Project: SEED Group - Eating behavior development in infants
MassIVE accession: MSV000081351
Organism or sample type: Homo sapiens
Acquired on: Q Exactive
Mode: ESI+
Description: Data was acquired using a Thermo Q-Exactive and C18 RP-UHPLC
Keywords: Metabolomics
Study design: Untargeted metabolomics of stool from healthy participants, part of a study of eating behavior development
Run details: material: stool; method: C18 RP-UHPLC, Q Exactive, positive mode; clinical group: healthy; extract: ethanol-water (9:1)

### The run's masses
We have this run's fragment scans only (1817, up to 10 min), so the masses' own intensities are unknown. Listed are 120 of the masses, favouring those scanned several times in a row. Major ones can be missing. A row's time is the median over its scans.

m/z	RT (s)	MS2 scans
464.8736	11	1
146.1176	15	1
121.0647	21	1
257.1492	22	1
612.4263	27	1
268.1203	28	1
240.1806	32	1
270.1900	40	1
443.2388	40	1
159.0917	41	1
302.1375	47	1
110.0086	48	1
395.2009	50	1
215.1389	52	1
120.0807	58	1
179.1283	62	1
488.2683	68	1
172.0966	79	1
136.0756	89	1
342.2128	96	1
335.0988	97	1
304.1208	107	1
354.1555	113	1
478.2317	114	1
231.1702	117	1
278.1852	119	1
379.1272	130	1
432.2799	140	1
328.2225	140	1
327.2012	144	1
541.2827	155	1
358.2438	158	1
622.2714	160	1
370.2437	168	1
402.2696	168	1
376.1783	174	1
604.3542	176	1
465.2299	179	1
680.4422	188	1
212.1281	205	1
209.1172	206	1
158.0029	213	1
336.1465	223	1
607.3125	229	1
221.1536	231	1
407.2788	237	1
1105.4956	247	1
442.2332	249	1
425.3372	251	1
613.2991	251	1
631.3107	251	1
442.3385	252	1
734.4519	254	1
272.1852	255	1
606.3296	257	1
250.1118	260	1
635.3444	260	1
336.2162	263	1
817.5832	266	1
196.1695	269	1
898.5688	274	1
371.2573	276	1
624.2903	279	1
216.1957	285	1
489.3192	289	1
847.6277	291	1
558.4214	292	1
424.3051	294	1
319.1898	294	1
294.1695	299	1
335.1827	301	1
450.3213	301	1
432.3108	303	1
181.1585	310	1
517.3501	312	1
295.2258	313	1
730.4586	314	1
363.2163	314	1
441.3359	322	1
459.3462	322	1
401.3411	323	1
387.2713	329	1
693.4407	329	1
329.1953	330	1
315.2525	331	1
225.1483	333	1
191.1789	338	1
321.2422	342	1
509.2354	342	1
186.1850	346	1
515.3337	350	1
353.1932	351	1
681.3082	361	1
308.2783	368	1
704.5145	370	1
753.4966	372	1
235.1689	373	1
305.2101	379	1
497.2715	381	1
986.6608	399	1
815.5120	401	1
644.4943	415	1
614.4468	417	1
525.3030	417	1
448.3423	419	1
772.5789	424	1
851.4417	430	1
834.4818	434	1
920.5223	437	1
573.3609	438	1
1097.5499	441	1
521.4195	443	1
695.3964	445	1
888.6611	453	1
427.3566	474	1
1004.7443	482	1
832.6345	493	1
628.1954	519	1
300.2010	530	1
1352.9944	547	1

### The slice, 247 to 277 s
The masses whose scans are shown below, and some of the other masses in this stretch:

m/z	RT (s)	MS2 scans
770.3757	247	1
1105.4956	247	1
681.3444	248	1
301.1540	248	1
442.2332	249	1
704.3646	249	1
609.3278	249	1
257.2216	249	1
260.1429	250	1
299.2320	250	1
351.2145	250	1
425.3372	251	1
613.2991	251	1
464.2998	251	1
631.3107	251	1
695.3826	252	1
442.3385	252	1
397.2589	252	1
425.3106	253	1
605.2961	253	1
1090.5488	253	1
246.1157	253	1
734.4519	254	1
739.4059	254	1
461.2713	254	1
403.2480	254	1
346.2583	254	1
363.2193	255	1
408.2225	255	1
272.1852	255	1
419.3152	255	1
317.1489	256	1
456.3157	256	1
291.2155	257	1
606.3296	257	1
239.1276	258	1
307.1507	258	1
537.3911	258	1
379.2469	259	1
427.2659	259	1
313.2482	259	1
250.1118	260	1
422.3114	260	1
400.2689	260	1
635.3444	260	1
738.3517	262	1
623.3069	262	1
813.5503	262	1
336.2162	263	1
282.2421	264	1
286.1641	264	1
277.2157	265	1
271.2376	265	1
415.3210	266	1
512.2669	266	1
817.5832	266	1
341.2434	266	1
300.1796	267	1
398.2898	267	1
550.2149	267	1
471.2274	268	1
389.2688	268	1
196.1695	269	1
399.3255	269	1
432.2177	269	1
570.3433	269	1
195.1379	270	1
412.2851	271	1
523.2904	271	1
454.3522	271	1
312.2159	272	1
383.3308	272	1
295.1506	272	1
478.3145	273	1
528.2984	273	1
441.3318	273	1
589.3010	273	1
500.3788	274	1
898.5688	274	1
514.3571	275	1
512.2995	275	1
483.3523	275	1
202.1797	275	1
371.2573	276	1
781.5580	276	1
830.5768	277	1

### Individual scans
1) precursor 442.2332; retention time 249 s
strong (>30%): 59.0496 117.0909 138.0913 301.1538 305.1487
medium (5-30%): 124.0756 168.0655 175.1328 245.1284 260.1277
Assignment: Ion C24H32N3O5+, likely [M+H]+ of C24H31N3O5; structure open.
Assigned peaks:
59.0496 C3H7O+
117.0909 C6H13O2+
124.0756 C7H10NO+
138.0913 C8H12NO+
168.0655 C8H10NO3+
175.1328 C9H19O3+
245.1284 C14H17N2O2+
260.1277 C15H18NO3+
301.1538 C17H21N2O3+
305.1487 C16H21N2O4+

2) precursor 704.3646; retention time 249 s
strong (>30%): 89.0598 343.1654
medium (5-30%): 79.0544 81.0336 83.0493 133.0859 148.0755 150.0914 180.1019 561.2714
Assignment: By mass alone: 150.0914 C9H12NO+, 133.0859 C6H13O3+, 89.0598 C4H9O2+, 83.0493 C5H7O+, 81.0336 C5H5O+, 79.0544 C6H7+. Often a marker: 133.0859 (polyethylene glycol unit), 89.0598 (polyethylene glycol unit); isomers are possible.

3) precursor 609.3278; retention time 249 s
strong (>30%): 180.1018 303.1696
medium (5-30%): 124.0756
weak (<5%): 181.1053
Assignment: Best ion formula, uncertain: C33H45N4O7+.
Assigned peaks:
124.0756 C7H10NO+
180.1018 C10H14NO2+
303.1696 C17H23N2O3+

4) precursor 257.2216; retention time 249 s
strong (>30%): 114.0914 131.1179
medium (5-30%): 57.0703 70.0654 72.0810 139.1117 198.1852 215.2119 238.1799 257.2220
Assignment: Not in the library, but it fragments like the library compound (CCCCCC(CC)NCCCCNC(C)=O) offset by +13.9793 = +O -H2. Formula C14H28N2O2, [M+H]+. The scaffold is a hypothesis.
Assigned peaks:
57.0703 C4H9+
72.0810 C4H10N+
114.0914 C6H12NO+
131.1179 C6H15N2O+
198.1852 C12H24NO+ (loss of C2H5NO)
257.2220 precursor

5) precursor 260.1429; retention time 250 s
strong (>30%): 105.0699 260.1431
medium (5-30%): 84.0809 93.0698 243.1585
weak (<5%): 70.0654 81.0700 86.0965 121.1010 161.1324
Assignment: Ion C19H18N+, likely [M]+ of C19H18N; structure open.
Structure candidates for C19H18N [M]+, most likely first:
20% 1-[(2-methylphenyl)methyl]-3-phenylpyridin-1-ium, Cc1ccccc1C[n+]1cccc(-c2ccccc2)c1
7% 1-[(2-methylphenyl)methyl]-4-phenylpyridin-1-ium, Cc1ccccc1C[n+]1ccc(-c2ccccc2)cc1
73% not listed
Assigned peaks:
70.0654 C4H8N+
81.0700 C6H9+
84.0809 C5H10N+
93.0698 C7H9+
105.0699 C8H9+
260.1431 precursor

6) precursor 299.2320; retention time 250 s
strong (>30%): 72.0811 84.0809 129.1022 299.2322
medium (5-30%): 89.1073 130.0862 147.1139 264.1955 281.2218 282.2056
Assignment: Ion C16H31N2O3+, likely [M+H]+ of C16H30N2O3; structure open.
Assigned peaks:
72.0811 C4H10N+
84.0809 C5H10N+
89.1073 C4H13N2+
129.1022 C6H13N2O+
130.0862 C6H12NO2+
264.1955 C16H26NO2+ (loss of H2O + NH3)
281.2218 C16H29N2O2+ (loss of H2O)
282.2056 C16H28NO3+ (loss of NH3)
299.2322 precursor

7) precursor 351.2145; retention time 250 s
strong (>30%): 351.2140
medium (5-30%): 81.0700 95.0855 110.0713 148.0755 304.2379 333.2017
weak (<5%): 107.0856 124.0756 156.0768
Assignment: By mass alone: 156.0768 C6H10N3O2+, 124.0756 C7H10NO+, 110.0713 C5H8N3+, 107.0856 C8H11+, 95.0855 C7H11+, 81.0700 C6H9+. Often a marker: 110.0713 (histidine immonium); isomers are possible.

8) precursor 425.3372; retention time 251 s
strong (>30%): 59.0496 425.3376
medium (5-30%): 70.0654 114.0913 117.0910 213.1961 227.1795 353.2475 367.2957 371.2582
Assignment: Candidate ion formulas, none certain: C24H45N2O4+ 0.56. The first would be C24H44N2O4 as [M+H]+. Under C24H45N2O4+: assigned product ions: 367.2957 C21H39N2O3+, 227.1795 C17H23+, 213.1961 C12H25N2O+, 117.0910 C6H13O2+, 114.0913 C6H12NO+, 70.0654 C4H8N+, 59.0496 C3H7O+.

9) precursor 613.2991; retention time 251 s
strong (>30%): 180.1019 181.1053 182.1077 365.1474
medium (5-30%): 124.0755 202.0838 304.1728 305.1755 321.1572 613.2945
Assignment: Best ion formula, uncertain: C33H42N4NaO6+. The call may need more than this one scan.
Assigned peaks:
124.0755 C7H10NO+
180.1019 C10H14NO2+
181.1053 C6H14N4NaO+
202.0838 C10H13NNaO2+
304.1728 C12H27NNaO6+
365.1474 C19H22N2NaO4+
613.2945 precursor

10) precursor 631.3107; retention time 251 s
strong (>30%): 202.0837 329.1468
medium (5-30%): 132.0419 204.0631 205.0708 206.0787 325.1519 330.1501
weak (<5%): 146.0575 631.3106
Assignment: Best ion formula, uncertain: C33H44N4NaO7+.
Structure candidates for C33H44N4O7 [M+Na]+, most likely first:
25% CCC1=C(C)C(Cc2[nH]c(Cc3[nH]c(CC4NC(=O)C(C)=C4CCO)c(C)c3CCC(=O)O)c(CCC(=O)O)c2C)NC1=O
75% not listed
Assigned peaks:
132.0419 C6H7NNaO+
146.0575 C7H9NNaO+
202.0837 C10H13NNaO2+
204.0631 C9H11NNaO3+
205.0708 C8H13O6+
206.0787 C9H13NNaO3+
631.3106 precursor

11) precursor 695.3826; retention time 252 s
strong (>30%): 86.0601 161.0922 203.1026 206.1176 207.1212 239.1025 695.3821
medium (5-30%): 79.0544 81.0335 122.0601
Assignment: By mass alone: 161.0922 C6H13N2O3+, 122.0601 C7H8NO+, 86.0601 C4H8NO+, 81.0335 C5H5O+, 79.0544 C6H7+.

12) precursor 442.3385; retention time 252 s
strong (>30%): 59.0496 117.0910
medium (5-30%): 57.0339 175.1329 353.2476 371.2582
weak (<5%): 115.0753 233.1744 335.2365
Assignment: Best ion formula, uncertain: C21H48NO8+. Another ion of the same compound would help confirm this.
Assigned peaks:
57.0339 C3H5O+
59.0496 C3H7O+
117.0910 C6H13O2+
175.1329 C9H19O3+
233.1744 C12H25O4+

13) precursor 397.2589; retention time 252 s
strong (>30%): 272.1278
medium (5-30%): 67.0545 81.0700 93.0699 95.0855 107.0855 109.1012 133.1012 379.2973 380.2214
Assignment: Best ion formula, uncertain: C22H37O6+. Another ion of the same compound would help confirm this.
Assigned peaks:
67.0545 C5H7+
81.0700 C6H9+
93.0699 C7H9+
95.0855 C7H11+
107.0855 C8H11+
109.1012 C8H13+
133.1012 C10H13+

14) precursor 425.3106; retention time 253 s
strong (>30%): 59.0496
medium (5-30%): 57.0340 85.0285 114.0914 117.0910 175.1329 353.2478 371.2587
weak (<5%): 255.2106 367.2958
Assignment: Level 3: C21H44O8 | [M+H]+ | PPG (7) or isomer | C(OC(C)COC(C)COC(C)COC(C)CO)C(C)OCC(C)OCC(C)O.
Assigned peaks:
57.0340 C3H5O+
59.0496 C3H7O+
117.0910 C6H13O2+
175.1329 C9H19O3+

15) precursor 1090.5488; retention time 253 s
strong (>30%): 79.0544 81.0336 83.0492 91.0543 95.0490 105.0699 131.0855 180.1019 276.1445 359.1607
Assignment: By mass alone: 131.0855 C10H11+, 105.0699 C8H9+, 95.0490 C6H7O+, 91.0543 C7H7+, 83.0492 C5H7O+, 81.0336 C5H5O+, 79.0544 C6H7+. Often a marker: 91.0543 (benzyl or tropylium); isomers are possible.

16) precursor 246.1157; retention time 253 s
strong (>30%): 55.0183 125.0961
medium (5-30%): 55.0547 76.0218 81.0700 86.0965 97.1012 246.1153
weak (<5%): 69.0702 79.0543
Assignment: Ion formula C11H20NO3S+; adduct and structure open.
Assigned peaks:
55.0183 C3H3O+
55.0547 C4H7+
69.0702 C5H9+
76.0218 C2H6NS+
79.0543 C6H7+
81.0700 C6H9+
86.0965 C5H12N+
97.1012 C7H13+
125.0961 C8H13O+
246.1153 precursor

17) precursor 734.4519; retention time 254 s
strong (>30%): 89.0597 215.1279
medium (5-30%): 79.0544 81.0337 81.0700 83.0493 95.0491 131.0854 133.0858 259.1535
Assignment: Ion C33H68NO16+, likely [M+NH4]+ of C33H64O16; structure open. A better scan would help confirm this.
Assigned peaks:
79.0544 C6H7+
81.0337 C5H5O+
81.0700 C6H9+
83.0493 C5H7O+
89.0597 C4H9O2+
95.0491 C6H7O+
131.0854 C10H11+
133.0858 C6H13O3+
215.1279 C11H19O4+
259.1535 C13H23O5+

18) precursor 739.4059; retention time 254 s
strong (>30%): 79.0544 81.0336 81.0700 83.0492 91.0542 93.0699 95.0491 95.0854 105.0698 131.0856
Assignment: Appears at about the same time as scan 17, and the two masses fit one molecule, C33H64O16, as [M+NH4]+ there and [M+Na]+ here. So this ion is probably C33H64NaO16+.
Assigned peaks:
79.0544 C6H7+
81.0336 C5H5O+
81.0700 C6H9+
83.0492 C5H7O+
91.0542 C7H7+
93.0699 C7H9+
95.0491 C6H7O+
95.0854 C7H11+
105.0698 C8H9+
131.0856 C10H11+

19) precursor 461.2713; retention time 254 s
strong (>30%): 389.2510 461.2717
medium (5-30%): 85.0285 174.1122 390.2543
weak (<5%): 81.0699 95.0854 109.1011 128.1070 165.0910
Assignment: Ion C21H42NaO9+, likely [M+Na]+ of C21H42O9; structure open. A better scan would help confirm this.
Structure candidates for C21H42O9 [M+Na]+, most likely first:
31% CCCCCCOCCOCCOCCOCCOCCOCCOCCC(=O)O
14% CC(O)COC(C)COC(C)COC(C)COC(C)COC(C)COCCC(=O)O
55% not listed
Assigned peaks:
81.0699 C6H9+
85.0285 C4H5O2+
95.0854 C7H11+
389.2510 C18H38NaO7+ (loss of C3H4O2)
461.2717 precursor

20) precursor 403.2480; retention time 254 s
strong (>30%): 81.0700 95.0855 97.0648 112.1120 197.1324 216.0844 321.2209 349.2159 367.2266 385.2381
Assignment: Mass differences fit H2O to 385.2381, 2 H2O to 367.2266, 3 H2O to 349.2159. By mass alone: 112.1120 C7H14N+, 97.0648 C6H9O+, 95.0855 C7H11+, 81.0700 C6H9+.

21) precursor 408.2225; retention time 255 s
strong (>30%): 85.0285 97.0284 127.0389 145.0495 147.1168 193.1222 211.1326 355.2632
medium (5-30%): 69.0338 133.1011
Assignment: Ion C18H34NO9+, likely [M+NH4]+ of C18H30O9; structure open.
Assigned peaks:
69.0338 C4H5O+
85.0285 C4H5O2+
97.0284 C5H5O2+
127.0389 C6H7O3+
133.1011 C10H13+
145.0495 C6H9O4+
147.1168 C11H15+
193.1222 C12H17O2+
211.1326 C12H19O3+

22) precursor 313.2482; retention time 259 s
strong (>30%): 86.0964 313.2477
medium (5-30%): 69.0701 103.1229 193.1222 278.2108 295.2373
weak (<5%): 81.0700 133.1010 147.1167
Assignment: Ion formula C17H33N2O3+; adduct and structure open.
Assigned peaks:
69.0701 C5H9+
86.0964 C5H12N+
103.1229 C5H15N2+
147.1167 C11H15+
278.2108 C17H28NO2+ (loss of H2O + NH3)
295.2373 C17H31N2O2+ (loss of H2O)
313.2477 precursor

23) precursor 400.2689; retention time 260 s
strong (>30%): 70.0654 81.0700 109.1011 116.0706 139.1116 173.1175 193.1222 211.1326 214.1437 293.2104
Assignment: Ion formula C21H38NO6+; adduct and structure open.
Assigned peaks:
70.0654 C4H8N+
81.0700 C6H9+
109.1011 C8H13+
116.0706 C5H10NO2+
139.1116 C9H15O+
173.1175 C9H17O3+
193.1222 C12H17O2+
211.1326 C12H19O3+
214.1437 C11H20NO3+
293.2104 C18H29O3+

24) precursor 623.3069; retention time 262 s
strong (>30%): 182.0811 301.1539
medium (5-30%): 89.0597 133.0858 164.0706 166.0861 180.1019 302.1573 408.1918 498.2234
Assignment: Ion C33H43N4O8+, likely [M+H]+ of C33H42N4O8; structure open.
Assigned peaks:
164.0706 C9H10NO2+
166.0861 C9H12NO2+
180.1019 C10H14NO2+
182.0811 C9H12NO3+
301.1539 C17H21N2O3+
408.1918 C23H26N3O4+
498.2234 C26H32N3O7+

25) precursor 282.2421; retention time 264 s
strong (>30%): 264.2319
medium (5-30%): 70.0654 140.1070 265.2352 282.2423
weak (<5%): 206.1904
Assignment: Ion formula C17H32NO2+; adduct and structure open.
Assigned peaks:
70.0654 C4H8N+
140.1070 C8H14NO+
206.1904 C14H24N+ (loss of C3H8O2)
264.2319 C17H30NO+ (loss of H2O)
282.2423 precursor

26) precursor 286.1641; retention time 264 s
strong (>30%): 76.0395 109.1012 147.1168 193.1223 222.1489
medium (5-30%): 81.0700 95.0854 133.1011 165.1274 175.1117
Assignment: Ion formula C14H24NO5+; adduct and structure open. Likely class: Carboxylic acids and derivatives.
Assigned peaks:
76.0395 C2H6NO2+
81.0700 C6H9+
95.0854 C7H11+
109.1012 C8H13+
133.1011 C10H13+
147.1168 C11H15+
165.1274 C11H17O+
175.1117 C12H15O+
193.1223 C12H17O2+ (loss of C2H7NO3)
222.1489 C13H20NO2+ (loss of CH2O2 + H2O)

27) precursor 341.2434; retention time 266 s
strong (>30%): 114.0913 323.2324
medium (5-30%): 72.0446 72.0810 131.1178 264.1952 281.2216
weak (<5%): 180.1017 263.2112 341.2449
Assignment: Ion C18H33N2O4+, likely [M+H]+ of C18H32N2O4; structure open.
Assigned peaks:
72.0446 C3H6NO+
72.0810 C4H10N+
114.0913 C6H12NO+
131.1178 C6H15N2O+
180.1017 C10H14NO2+
264.1952 C16H26NO2+ (loss of C2H7NO2)
281.2216 C16H29N2O2+ (loss of C2H4O2)
323.2324 C18H31N2O3+ (loss of H2O)
341.2449 precursor

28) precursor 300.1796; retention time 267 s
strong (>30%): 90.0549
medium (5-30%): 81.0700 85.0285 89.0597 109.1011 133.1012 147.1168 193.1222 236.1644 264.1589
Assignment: Ion formula C15H26NO5+; adduct and structure open.
Assigned peaks:
81.0700 C6H9+
85.0285 C4H5O2+
89.0597 C4H9O2+
90.0549 C3H8NO2+
109.1011 C8H13+
133.1012 C10H13+
147.1168 C11H15+
193.1222 C12H17O2+
236.1644 C14H22NO2+ (loss of CH2O2 + H2O)
264.1589 C15H22NO3+ (loss of 2 H2O)

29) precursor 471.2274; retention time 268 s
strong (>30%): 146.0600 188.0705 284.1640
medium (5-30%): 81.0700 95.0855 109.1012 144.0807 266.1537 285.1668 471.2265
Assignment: By mass alone: 144.0807 C10H10N+, 109.1012 C8H13+, 95.0855 C7H11+, 81.0700 C6H9+. Candidate ion formulas, none certain: C29H31N2O4+ 0.44.

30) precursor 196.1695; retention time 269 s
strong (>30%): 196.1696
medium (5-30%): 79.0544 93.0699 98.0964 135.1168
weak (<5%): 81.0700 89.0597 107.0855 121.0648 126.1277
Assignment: Best ion formula, uncertain: C12H22NO+.
Structure candidates for C12H21NO [M+H]+, most likely first:
10% Calyxamine B, CC(=O)C=C1CC(C)(C)NC(C)(C)C1
6% CC12CCC(CC1=CC(N)O)C2(C)C
6% 5,5,8a-trimethyl-1,2,3,6,7,8-hexahydroisoquinolin-6-ol, CC12CCC(O)C(C)(C)C1=CCNC2
78% not listed
Assigned peaks:
79.0544 C6H7+
81.0700 C6H9+
93.0699 C7H9+
98.0964 C6H12N+ (loss of C6H10O)
107.0855 C8H11+ (loss of C4H11NO)
126.1277 C8H16N+ (loss of C4H6O)
135.1168 C10H15+ (loss of C2H7NO)
196.1696 precursor

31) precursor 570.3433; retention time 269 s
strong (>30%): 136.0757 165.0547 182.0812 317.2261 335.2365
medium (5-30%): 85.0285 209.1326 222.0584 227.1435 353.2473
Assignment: Ion C33H48NO7+, likely [M+H]+ of C33H47NO7; structure open.
Assigned peaks:
85.0285 C4H5O2+
136.0757 C8H10NO+
165.0547 C9H9O3+
182.0812 C9H12NO3+
209.1326 C16H17+
227.1435 C16H19O+
317.2261 C24H29+
335.2365 C24H31O+
353.2473 C24H33O2+

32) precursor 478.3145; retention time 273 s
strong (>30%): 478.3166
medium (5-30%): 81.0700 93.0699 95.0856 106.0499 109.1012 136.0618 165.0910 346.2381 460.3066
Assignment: Best ion formula, uncertain: C27H44NO6+.
Assigned peaks:
81.0700 C6H9+
93.0699 C7H9+
95.0856 C7H11+
106.0499 C3H8NO3+
109.1012 C8H13+
165.0910 C10H13O2+
346.2381 C21H32NO3+
460.3066 C27H42NO5+ (loss of H2O)
478.3166 precursor

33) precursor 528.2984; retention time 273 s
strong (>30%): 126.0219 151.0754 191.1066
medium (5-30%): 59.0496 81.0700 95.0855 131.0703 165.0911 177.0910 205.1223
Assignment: Ion C27H46NO7S+, likely [M+H]+ of C27H45NO7S; structure open.
Assigned peaks:
59.0496 C3H7O+
81.0700 C6H9+
95.0855 C7H11+
126.0219 C2H8NO3S+
131.0703 C6H11O3+
151.0754 C9H11O2+
165.0911 C10H13O2+
177.0910 C11H13O2+
191.1066 C12H15O2+
205.1223 C13H17O2+

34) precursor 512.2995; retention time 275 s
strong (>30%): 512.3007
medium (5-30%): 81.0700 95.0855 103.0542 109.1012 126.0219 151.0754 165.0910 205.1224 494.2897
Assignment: Best ion formula, uncertain: C30H42NO6+.
Assigned peaks:
81.0700 C6H9+
95.0855 C7H11+
103.0542 C8H7+
109.1012 C8H13+
151.0754 C9H11O2+
165.0910 C10H13O2+
205.1224 C13H17O2+
494.2897 C30H40NO5+ (loss of H2O)
512.3007 precursor

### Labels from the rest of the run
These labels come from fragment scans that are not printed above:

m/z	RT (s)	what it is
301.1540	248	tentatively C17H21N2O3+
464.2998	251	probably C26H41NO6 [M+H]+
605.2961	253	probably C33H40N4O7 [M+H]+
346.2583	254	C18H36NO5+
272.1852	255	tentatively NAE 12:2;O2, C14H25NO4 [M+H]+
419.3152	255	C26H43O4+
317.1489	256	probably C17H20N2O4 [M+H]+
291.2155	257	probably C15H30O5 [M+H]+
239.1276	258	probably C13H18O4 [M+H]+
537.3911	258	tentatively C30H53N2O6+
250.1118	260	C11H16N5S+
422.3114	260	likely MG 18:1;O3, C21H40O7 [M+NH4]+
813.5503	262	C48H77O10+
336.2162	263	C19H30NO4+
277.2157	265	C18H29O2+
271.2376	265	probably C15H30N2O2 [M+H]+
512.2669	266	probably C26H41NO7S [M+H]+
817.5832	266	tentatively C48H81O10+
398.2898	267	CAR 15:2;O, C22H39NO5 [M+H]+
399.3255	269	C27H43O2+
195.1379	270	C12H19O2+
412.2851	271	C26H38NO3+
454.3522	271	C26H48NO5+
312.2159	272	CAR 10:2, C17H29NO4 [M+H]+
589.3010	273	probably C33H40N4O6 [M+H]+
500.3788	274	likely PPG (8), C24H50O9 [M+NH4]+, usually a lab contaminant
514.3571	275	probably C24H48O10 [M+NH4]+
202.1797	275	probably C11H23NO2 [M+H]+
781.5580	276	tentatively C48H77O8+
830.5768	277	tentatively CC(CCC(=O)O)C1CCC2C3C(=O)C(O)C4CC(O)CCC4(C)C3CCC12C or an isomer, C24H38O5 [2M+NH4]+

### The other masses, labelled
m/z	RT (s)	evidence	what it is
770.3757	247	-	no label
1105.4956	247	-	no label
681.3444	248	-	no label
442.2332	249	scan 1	probably C24H31N3O5 [M+H]+
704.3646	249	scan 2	no label
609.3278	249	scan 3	tentatively C33H45N4O7+
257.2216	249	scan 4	probably C14H28N2O2 [M+H]+
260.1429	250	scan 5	probably C19H18N [M]+
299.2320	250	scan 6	probably C16H30N2O3 [M+H]+
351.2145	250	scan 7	no label
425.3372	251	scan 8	no label
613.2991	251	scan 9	tentatively C33H42N4NaO6+
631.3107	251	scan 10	tentatively C33H44N4NaO7+
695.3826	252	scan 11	no label
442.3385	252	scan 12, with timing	probably [M+NH4]+ of the molecule that gives 425.3106 (tentatively PPG (7) or an isomer), usually a lab contaminant
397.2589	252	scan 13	tentatively C22H37O6+
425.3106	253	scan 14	tentatively PPG (7) or an isomer, C21H44O8 [M+H]+, usually a lab contaminant
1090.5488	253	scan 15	no label
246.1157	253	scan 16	C11H20NO3S+
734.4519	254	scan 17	probably C33H64O16 [M+NH4]+
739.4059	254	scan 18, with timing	probably [M+Na]+ of the molecule that gives 734.4519 (C33H64O16)
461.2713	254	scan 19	probably C21H42O9 [M+Na]+
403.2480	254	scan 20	no label
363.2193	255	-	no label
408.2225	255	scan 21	probably C18H30O9 [M+NH4]+
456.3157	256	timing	probably [M+NH4]+ of the molecule that gives 461.2713 (C21H42O9)
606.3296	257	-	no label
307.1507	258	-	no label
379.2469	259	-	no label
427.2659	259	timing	probably [M+Na]+ of the molecule that gives 422.3114 (likely MG 18:1;O3)
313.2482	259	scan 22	C17H33N2O3+
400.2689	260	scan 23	C21H38NO6+
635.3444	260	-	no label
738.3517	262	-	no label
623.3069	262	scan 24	probably C33H42N4O8 [M+H]+
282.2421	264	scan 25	C17H32NO2+
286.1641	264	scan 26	C14H24NO5+
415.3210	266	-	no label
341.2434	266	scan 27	probably C18H32N2O4 [M+H]+
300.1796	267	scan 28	C15H26NO5+
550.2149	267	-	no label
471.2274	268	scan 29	no label
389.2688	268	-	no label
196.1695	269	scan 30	tentatively C12H22NO+
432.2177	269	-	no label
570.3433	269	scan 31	probably C33H47NO7 [M+H]+
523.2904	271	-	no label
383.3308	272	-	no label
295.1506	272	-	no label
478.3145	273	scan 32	tentatively C27H44NO6+
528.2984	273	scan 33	probably C27H45NO7S [M+H]+
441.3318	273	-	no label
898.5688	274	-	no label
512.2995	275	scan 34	tentatively C30H42NO6+
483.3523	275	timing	probably [M+H]+ of the molecule that gives 500.3788 (likely PPG (8)), usually a lab contaminant
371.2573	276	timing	probably [M+H-2H2O]+ of the molecule that gives 830.5768 (C24H38O5)

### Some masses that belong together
- At 253 s, 2 masses probably come from one molecule, tentatively PPG (7) or an isomer (C21H44O8), usually a lab contaminant: 425.3106 [M+H]+ and 442.3385 [M+NH4]+.
- At 254 s, 2 masses probably come from one molecule, C33H64O16: 734.4519 [M+NH4]+ and 739.4059 [M+Na]+.
- At 254 s, 2 masses probably come from one molecule, C21H42O9: 461.2713 [M+Na]+ and 456.3157 [M+NH4]+.
- At 260 s, 2 masses probably come from one molecule, likely MG 18:1;O3 (C21H40O7): 422.3114 [M+NH4]+ and 427.2659 [M+Na]+.
- At 274 s, 2 masses probably come from one molecule, likely PPG (8) (C24H50O9), usually a lab contaminant: 500.3788 [M+NH4]+ and 483.3523 [M+H]+.
- At 277 s, 2 masses probably come from one molecule, tentatively CC(CCC(=O)O)C1CCC2C3C(=O)C(O)C4CC(O)CCC4(C)C3CCC12C or an isomer (C24H38O5): 830.5768 [2M+NH4]+ and 371.2573 [M+H-2H2O]+.